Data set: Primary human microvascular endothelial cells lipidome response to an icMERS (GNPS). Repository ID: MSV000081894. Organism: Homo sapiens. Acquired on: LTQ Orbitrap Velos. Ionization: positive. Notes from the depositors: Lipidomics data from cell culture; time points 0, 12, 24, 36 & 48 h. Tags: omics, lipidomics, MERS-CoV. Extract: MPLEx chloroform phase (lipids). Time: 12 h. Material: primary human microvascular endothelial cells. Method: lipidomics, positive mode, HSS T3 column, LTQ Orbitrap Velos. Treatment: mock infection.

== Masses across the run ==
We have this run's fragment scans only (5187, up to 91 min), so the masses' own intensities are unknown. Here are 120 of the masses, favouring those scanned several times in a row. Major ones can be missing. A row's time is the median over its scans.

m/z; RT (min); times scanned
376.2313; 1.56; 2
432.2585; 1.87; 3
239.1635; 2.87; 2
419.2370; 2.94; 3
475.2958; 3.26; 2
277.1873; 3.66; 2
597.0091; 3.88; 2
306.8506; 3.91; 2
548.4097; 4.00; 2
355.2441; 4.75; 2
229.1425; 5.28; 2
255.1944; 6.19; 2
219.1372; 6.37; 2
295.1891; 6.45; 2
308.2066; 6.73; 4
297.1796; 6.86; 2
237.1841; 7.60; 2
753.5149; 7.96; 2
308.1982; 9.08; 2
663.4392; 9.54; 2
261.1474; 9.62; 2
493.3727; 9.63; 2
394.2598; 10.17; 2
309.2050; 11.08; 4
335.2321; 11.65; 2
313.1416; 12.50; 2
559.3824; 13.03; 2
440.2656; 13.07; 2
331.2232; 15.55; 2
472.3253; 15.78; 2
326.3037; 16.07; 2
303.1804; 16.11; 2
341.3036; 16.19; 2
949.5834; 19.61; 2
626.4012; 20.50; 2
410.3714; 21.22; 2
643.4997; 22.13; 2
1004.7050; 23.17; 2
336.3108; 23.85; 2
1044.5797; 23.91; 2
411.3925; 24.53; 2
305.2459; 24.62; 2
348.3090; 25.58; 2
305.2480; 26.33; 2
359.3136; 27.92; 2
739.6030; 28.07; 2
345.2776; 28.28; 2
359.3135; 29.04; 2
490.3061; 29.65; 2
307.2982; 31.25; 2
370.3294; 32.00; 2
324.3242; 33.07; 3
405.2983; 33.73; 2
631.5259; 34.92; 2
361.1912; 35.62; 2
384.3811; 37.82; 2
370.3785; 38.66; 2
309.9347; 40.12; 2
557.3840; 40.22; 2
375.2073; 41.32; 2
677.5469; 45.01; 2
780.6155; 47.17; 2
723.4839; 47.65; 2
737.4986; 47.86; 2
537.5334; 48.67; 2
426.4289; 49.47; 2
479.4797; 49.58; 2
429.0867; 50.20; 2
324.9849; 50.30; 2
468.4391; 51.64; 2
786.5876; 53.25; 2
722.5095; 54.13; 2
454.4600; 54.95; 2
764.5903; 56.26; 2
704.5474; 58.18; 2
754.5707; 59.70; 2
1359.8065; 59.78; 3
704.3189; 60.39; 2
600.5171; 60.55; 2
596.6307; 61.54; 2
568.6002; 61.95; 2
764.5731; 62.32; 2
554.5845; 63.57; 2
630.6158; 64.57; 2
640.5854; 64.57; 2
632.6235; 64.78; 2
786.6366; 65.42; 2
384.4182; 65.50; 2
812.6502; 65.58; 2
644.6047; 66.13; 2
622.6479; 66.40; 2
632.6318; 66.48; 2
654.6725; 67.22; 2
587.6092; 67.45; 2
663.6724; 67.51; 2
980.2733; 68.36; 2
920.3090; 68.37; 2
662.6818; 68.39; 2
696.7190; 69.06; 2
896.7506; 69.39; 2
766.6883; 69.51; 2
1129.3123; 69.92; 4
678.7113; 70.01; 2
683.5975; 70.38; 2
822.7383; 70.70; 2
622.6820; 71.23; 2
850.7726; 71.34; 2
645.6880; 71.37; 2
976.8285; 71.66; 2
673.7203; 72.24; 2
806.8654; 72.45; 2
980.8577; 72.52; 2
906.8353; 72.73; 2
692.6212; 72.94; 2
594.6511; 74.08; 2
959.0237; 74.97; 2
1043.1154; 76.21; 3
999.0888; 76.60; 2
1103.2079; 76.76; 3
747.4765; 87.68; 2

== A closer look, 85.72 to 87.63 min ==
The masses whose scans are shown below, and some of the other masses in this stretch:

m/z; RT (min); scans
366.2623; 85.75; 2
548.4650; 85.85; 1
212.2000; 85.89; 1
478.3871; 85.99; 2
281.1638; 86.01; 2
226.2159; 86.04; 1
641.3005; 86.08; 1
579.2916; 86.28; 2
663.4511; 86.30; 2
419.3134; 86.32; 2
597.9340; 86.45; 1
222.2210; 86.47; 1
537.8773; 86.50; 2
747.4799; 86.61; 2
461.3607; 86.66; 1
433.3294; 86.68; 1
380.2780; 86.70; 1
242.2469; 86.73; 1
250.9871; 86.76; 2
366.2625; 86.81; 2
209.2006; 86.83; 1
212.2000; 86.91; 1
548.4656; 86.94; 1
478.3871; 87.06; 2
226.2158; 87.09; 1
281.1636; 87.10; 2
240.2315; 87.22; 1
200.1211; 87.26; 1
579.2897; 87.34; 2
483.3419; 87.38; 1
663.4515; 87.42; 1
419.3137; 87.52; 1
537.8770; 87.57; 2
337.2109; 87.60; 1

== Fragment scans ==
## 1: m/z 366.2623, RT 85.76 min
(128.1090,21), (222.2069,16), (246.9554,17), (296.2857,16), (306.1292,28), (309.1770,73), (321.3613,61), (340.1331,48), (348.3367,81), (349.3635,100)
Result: Best ion formula, uncertain: C21H36NO4+. Much of the strong signal is not assigned to this ion.

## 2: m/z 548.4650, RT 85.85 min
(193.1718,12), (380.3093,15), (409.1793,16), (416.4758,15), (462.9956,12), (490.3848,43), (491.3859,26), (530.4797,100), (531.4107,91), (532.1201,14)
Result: Best ion formula, uncertain: C34H62NO4+. This scan alone may not settle the call.

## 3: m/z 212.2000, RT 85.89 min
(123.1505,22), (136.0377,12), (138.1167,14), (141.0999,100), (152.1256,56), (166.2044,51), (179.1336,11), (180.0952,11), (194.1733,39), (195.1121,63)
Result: Best ion formula, uncertain: C13H26NO+. Much of the strong signal is not assigned to this ion.

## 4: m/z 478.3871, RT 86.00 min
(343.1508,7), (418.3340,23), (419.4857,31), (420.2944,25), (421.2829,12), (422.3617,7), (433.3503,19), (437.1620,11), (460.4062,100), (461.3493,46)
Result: The ion is C29H52NO4+. This scan alone may not settle the call. Much of the strong signal is not assigned to this ion.

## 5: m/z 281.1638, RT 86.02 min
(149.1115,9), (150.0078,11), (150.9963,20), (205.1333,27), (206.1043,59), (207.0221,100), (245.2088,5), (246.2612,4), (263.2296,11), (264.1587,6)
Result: Best ion formula, uncertain: C18H21N2O+. This scan alone may not settle the call. Much of the strong signal is not assigned to this ion.

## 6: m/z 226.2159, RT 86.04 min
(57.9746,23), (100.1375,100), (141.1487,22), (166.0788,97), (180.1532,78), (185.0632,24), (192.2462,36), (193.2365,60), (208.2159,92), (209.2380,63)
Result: Best ion formula, uncertain: C14H28NO+. This ion alone may not settle the call. Much of the strong signal is not assigned to this ion.

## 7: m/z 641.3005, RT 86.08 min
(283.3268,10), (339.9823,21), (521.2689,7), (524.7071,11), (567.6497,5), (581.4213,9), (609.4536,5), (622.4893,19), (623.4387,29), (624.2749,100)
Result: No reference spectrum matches. Ranked ion formulas (unconfirmed): C29H45N4O12+ 0.24. Precursor loses NH3 to 624.2749.

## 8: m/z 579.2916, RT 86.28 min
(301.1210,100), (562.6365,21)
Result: Best ion formula, uncertain: C32H44NaO8+. This scan alone may not settle the call. (p = 0.69).
Assigned peaks:
301.1210 = C21H17O2+

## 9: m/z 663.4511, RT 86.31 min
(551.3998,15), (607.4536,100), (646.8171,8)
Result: The ion is C42H64O4P+. This scan alone may not settle the call. Much of the strong signal is not assigned to this ion.

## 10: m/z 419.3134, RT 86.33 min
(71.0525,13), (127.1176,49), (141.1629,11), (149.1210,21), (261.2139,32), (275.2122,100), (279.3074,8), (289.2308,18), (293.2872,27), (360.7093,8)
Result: Best ion formula, uncertain: C26H43O4+. This scan alone may not settle the call. Much of the strong signal is not assigned to this ion.

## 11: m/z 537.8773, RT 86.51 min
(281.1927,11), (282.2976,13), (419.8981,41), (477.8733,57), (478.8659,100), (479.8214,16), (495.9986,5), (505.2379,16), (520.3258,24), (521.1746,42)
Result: Reads as inorganic or metal-containing ion. This scan alone may not settle the call. (p = 0.78)

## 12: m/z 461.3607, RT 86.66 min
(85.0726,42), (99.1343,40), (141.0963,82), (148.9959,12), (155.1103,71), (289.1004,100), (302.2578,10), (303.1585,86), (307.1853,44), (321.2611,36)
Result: Best ion formula, uncertain: C29H49O4+. This ion alone may not settle the call. Much of the strong signal is not assigned to this ion.

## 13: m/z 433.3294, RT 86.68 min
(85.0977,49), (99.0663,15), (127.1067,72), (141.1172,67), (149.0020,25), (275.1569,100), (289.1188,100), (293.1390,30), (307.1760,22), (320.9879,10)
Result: Best ion formula, uncertain: C27H45O4+. This ion alone may not settle the call. Much of the strong signal is not assigned to this ion.

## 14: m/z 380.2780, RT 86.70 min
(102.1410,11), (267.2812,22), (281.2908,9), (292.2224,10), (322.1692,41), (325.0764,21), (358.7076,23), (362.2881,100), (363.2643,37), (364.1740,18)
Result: Best ion formula, uncertain: C22H38NO4+. Much of the strong signal is not assigned to this ion.

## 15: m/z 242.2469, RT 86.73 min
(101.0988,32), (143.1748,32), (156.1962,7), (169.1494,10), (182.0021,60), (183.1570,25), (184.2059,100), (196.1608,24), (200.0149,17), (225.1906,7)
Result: Best ion formula, uncertain: C15H32NO+. Much of the strong signal is not assigned to this ion.

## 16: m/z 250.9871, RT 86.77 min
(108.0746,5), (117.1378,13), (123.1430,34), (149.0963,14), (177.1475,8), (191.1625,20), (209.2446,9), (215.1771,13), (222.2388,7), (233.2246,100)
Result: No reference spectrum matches. No formula scored well.

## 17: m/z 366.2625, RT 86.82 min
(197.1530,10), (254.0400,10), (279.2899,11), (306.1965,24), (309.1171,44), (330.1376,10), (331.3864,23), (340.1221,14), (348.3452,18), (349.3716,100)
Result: Best ion formula, uncertain: C21H36NO4+. This scan alone may not settle the call. Much of the strong signal is not assigned to this ion.

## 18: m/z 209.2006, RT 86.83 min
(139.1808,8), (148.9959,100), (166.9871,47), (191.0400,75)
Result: Reads as siloxane background ion. This scan alone may not settle the call. (p = 0.93)

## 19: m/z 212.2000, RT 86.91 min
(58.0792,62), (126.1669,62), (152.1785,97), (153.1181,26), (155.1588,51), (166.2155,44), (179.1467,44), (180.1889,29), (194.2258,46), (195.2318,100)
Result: Best ion formula, uncertain: C13H26NO+. Much of the strong signal is not assigned to this ion.

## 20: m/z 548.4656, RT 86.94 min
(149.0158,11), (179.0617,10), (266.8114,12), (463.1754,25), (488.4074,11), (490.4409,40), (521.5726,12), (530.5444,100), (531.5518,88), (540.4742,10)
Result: Best ion formula, uncertain: C34H62NO4+. This scan alone may not settle the call.

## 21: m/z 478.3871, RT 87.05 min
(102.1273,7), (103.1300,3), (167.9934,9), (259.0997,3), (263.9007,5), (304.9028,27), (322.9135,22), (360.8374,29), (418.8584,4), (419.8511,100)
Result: Best ion formula, uncertain: C29H52NO4+. This scan alone may not settle the call. Much of the strong signal is not assigned to this ion.

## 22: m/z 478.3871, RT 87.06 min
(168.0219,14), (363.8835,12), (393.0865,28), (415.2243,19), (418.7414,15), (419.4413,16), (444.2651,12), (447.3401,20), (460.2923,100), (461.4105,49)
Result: Best ion formula, uncertain: C29H52NO4+. This scan alone may not settle the call. Much of the strong signal is not assigned to this ion.

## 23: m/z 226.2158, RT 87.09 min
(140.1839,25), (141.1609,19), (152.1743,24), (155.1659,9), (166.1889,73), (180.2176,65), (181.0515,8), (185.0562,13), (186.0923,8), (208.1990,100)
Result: Best ion formula, uncertain: C14H28NO+. This ion alone may not settle the call. Much of the strong signal is not assigned to this ion.

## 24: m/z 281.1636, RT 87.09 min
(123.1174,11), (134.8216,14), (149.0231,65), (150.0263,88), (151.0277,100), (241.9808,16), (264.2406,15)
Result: Best ion formula, uncertain: C18H21N2O+. This scan alone may not settle the call.

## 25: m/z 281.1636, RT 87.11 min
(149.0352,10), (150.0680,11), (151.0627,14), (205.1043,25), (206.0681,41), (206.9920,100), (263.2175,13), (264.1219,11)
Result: Best ion formula, uncertain: C18H21N2O+. This scan alone may not settle the call. Much of the strong signal is not assigned to this ion.

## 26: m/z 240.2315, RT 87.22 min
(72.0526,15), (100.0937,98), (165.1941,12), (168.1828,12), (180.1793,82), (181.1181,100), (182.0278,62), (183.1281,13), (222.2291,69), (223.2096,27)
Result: Best ion formula, uncertain: C15H30NO+. Much of the strong signal is not assigned to this ion.

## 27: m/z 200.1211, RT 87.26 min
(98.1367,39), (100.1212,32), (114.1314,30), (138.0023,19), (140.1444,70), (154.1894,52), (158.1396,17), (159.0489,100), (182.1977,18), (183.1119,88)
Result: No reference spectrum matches. No formula scored well.

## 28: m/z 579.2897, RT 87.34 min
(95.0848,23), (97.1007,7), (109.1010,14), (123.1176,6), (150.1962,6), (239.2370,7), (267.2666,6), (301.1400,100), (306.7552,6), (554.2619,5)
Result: Best ion formula, uncertain: C32H44NaO8+. (p = 0.59).
Assigned peaks:
95.0848 = C7H11+
97.1007 = C7H13+
109.1010 = C8H13+
239.2370 = C16H31O+
267.2666 = C18H35O+
301.1400 = C16H22NaO4+

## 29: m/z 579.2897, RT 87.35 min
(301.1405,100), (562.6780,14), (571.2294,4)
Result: Best ion formula, uncertain: C32H44NaO8+. (p = 0.75).
Assigned peaks:
301.1405 = C16H22NaO4+

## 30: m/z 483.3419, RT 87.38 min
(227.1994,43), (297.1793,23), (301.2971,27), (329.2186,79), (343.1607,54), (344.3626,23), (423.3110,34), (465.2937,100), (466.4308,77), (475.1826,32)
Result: Best ion formula, uncertain: C29H48NaO4+. This scan alone may not settle the call.

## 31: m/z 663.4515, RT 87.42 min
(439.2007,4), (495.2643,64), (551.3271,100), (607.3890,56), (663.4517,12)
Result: [M+H]+ of C42H63O4P; probably Tris(2,4-di-tert-butylphenyl)phosphate, CC(C)(C)c1ccc(OP(=O)(Oc2ccc(C(C)(C)C)cc2C(C)(C)C)Oc2ccc(C(C)(C)C)cc2C(C)(C)C)c(C(C)(C)C)c1 or a near isomer. (p = 0.75).
Candidates for C42H63O4P [M+H]+, with the chance of each:
Tris(2,4-di-tert-butylphenyl)phosphate, CC(C)(C)c1ccc(OP(=O)(Oc2ccc(C(C)(C)C)cc2C(C)(C)C)Oc2ccc(C(C)(C)C)cc2C(C)(C)C)c(C(C)(C)C)c1, p=43%
tris(3,5-ditert-butylphenyl) phosphate, CC(C)(C)c1cc(OP(=O)(Oc2cc(C(C)(C)C)cc(C(C)(C)C)c2)Oc2cc(C(C)(C)C)cc(C(C)(C)C)c2)cc(C(C)(C)C)c1, p=4%
none of these, p=53%
Assigned peaks:
439.2007 = C26H32O4P+
495.2643 = C30H40O4P+
551.3271 = C34H48O4P+
607.3890 = C38H56O4P+
663.4517 = precursor

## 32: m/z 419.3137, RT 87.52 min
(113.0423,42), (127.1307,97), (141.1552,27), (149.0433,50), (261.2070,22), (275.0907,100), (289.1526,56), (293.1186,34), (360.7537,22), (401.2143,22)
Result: Best ion formula, uncertain: C26H43O4+. This scan alone may not settle the call. Much of the strong signal is not assigned to this ion.

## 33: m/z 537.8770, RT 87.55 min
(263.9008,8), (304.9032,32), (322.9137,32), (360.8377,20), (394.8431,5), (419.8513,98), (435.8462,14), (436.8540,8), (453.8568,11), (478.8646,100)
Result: Reads as inorganic or metal-containing ion. (p = 0.80)

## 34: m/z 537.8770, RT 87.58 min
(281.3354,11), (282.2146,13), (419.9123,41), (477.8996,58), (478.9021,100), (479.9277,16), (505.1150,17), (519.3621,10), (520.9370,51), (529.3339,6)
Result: Reads as inorganic or metal-containing ion. This scan alone may not settle the call. (p = 0.78)

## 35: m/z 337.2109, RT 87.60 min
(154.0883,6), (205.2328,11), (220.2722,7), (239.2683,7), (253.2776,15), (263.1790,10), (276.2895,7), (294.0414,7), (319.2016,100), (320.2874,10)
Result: Ion C18H29N2O4+, likely [M+H]+ of C18H28N2O4; structure open. (p = 0.88).
Candidates for C18H28N2O4 [M+H]+, with the chance of each:
Acebutolol, CCCC(=O)Nc1ccc(OCC(O)CNC(C)C)c(C(C)=O)c1, p=39%
CC1(CCC(=O)O)C(=NO)CCC2C1CCC1(C)C(=NO)CCC21, p=3%
none of these, p=58%
Assigned peaks:
319.2016 = C18H27N2O3+

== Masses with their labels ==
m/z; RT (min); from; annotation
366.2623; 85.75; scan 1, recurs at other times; tentatively C21H36NO4+ (the spectrum may be mixed) (perhaps background, or a peak's tail)
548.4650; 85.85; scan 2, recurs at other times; tentatively C34H62NO4+ (perhaps background, or a peak's tail)
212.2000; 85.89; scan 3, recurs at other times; tentatively C13H26NO+ (the spectrum may be mixed) (perhaps background, or a peak's tail)
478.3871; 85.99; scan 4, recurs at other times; probably C29H52NO4+ (the spectrum may be mixed) (perhaps background, or a peak's tail)
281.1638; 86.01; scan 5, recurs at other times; tentatively C18H21N2O+ (the spectrum may be mixed) (perhaps background, or a peak's tail)
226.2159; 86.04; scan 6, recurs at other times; tentatively C14H28NO+ (the spectrum may be mixed) (perhaps background, or a peak's tail)
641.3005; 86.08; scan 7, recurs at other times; not assigned (perhaps background, or a peak's tail)
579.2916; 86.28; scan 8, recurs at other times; tentatively C32H44NaO8+ (perhaps background, or a peak's tail)
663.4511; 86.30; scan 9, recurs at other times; probably C42H64O4P+ (the spectrum may be mixed) (perhaps background, or a peak's tail)
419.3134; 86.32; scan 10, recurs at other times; tentatively C26H43O4+ (the spectrum may be mixed) (perhaps background, or a peak's tail)
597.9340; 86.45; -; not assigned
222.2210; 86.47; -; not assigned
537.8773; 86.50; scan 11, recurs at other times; probably an inorganic or metal-containing ion (perhaps background, or a peak's tail)
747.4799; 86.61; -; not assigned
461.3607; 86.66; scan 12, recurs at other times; tentatively C29H49O4+ (the spectrum may be mixed) (perhaps background, or a peak's tail)
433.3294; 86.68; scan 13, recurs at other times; tentatively C27H45O4+ (the spectrum may be mixed) (perhaps background, or a peak's tail)
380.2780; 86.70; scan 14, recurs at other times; tentatively C22H38NO4+ (the spectrum may be mixed) (perhaps background, or a peak's tail)
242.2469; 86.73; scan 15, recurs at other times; tentatively C15H32NO+ (the spectrum may be mixed) (perhaps background, or a peak's tail)
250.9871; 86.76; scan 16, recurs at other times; not assigned (perhaps background, or a peak's tail)
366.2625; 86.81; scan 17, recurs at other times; tentatively C21H36NO4+ (the spectrum may be mixed) (perhaps background, or a peak's tail)
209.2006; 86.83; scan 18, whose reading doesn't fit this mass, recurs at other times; not assigned (perhaps background, or a peak's tail)
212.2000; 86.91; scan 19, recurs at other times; tentatively C13H26NO+ (the spectrum may be mixed) (perhaps background, or a peak's tail)
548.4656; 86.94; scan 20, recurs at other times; tentatively C34H62NO4+ (perhaps background, or a peak's tail)
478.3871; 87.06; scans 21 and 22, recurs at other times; tentatively C29H52NO4+ (the spectrum may be mixed) (perhaps background, or a peak's tail)
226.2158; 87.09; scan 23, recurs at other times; tentatively C14H28NO+ (the spectrum may be mixed) (perhaps background, or a peak's tail)
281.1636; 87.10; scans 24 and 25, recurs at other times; tentatively C18H21N2O+ (perhaps background, or a peak's tail)
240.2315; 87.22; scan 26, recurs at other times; tentatively C15H30NO+ (the spectrum may be mixed) (perhaps background, or a peak's tail)
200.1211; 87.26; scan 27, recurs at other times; not assigned (perhaps background, or a peak's tail)
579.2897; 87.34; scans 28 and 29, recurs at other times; tentatively C32H44NaO8+ (perhaps background, or a peak's tail)
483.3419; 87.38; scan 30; tentatively C29H48NaO4+
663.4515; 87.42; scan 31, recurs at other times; likely Tris(2,4-di-tert-butylphenyl)phosphate or an isomer, C42H63O4P [M+H]+, usually a lab contaminant (perhaps background, or a peak's tail)
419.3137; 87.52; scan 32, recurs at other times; tentatively C26H43O4+ (the spectrum may be mixed) (perhaps background, or a peak's tail)
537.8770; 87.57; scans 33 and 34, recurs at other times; probably an inorganic or metal-containing ion (perhaps background, or a peak's tail)
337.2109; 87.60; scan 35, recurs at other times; probably C18H28N2O4 [M+H]+ (perhaps background, or a peak's tail)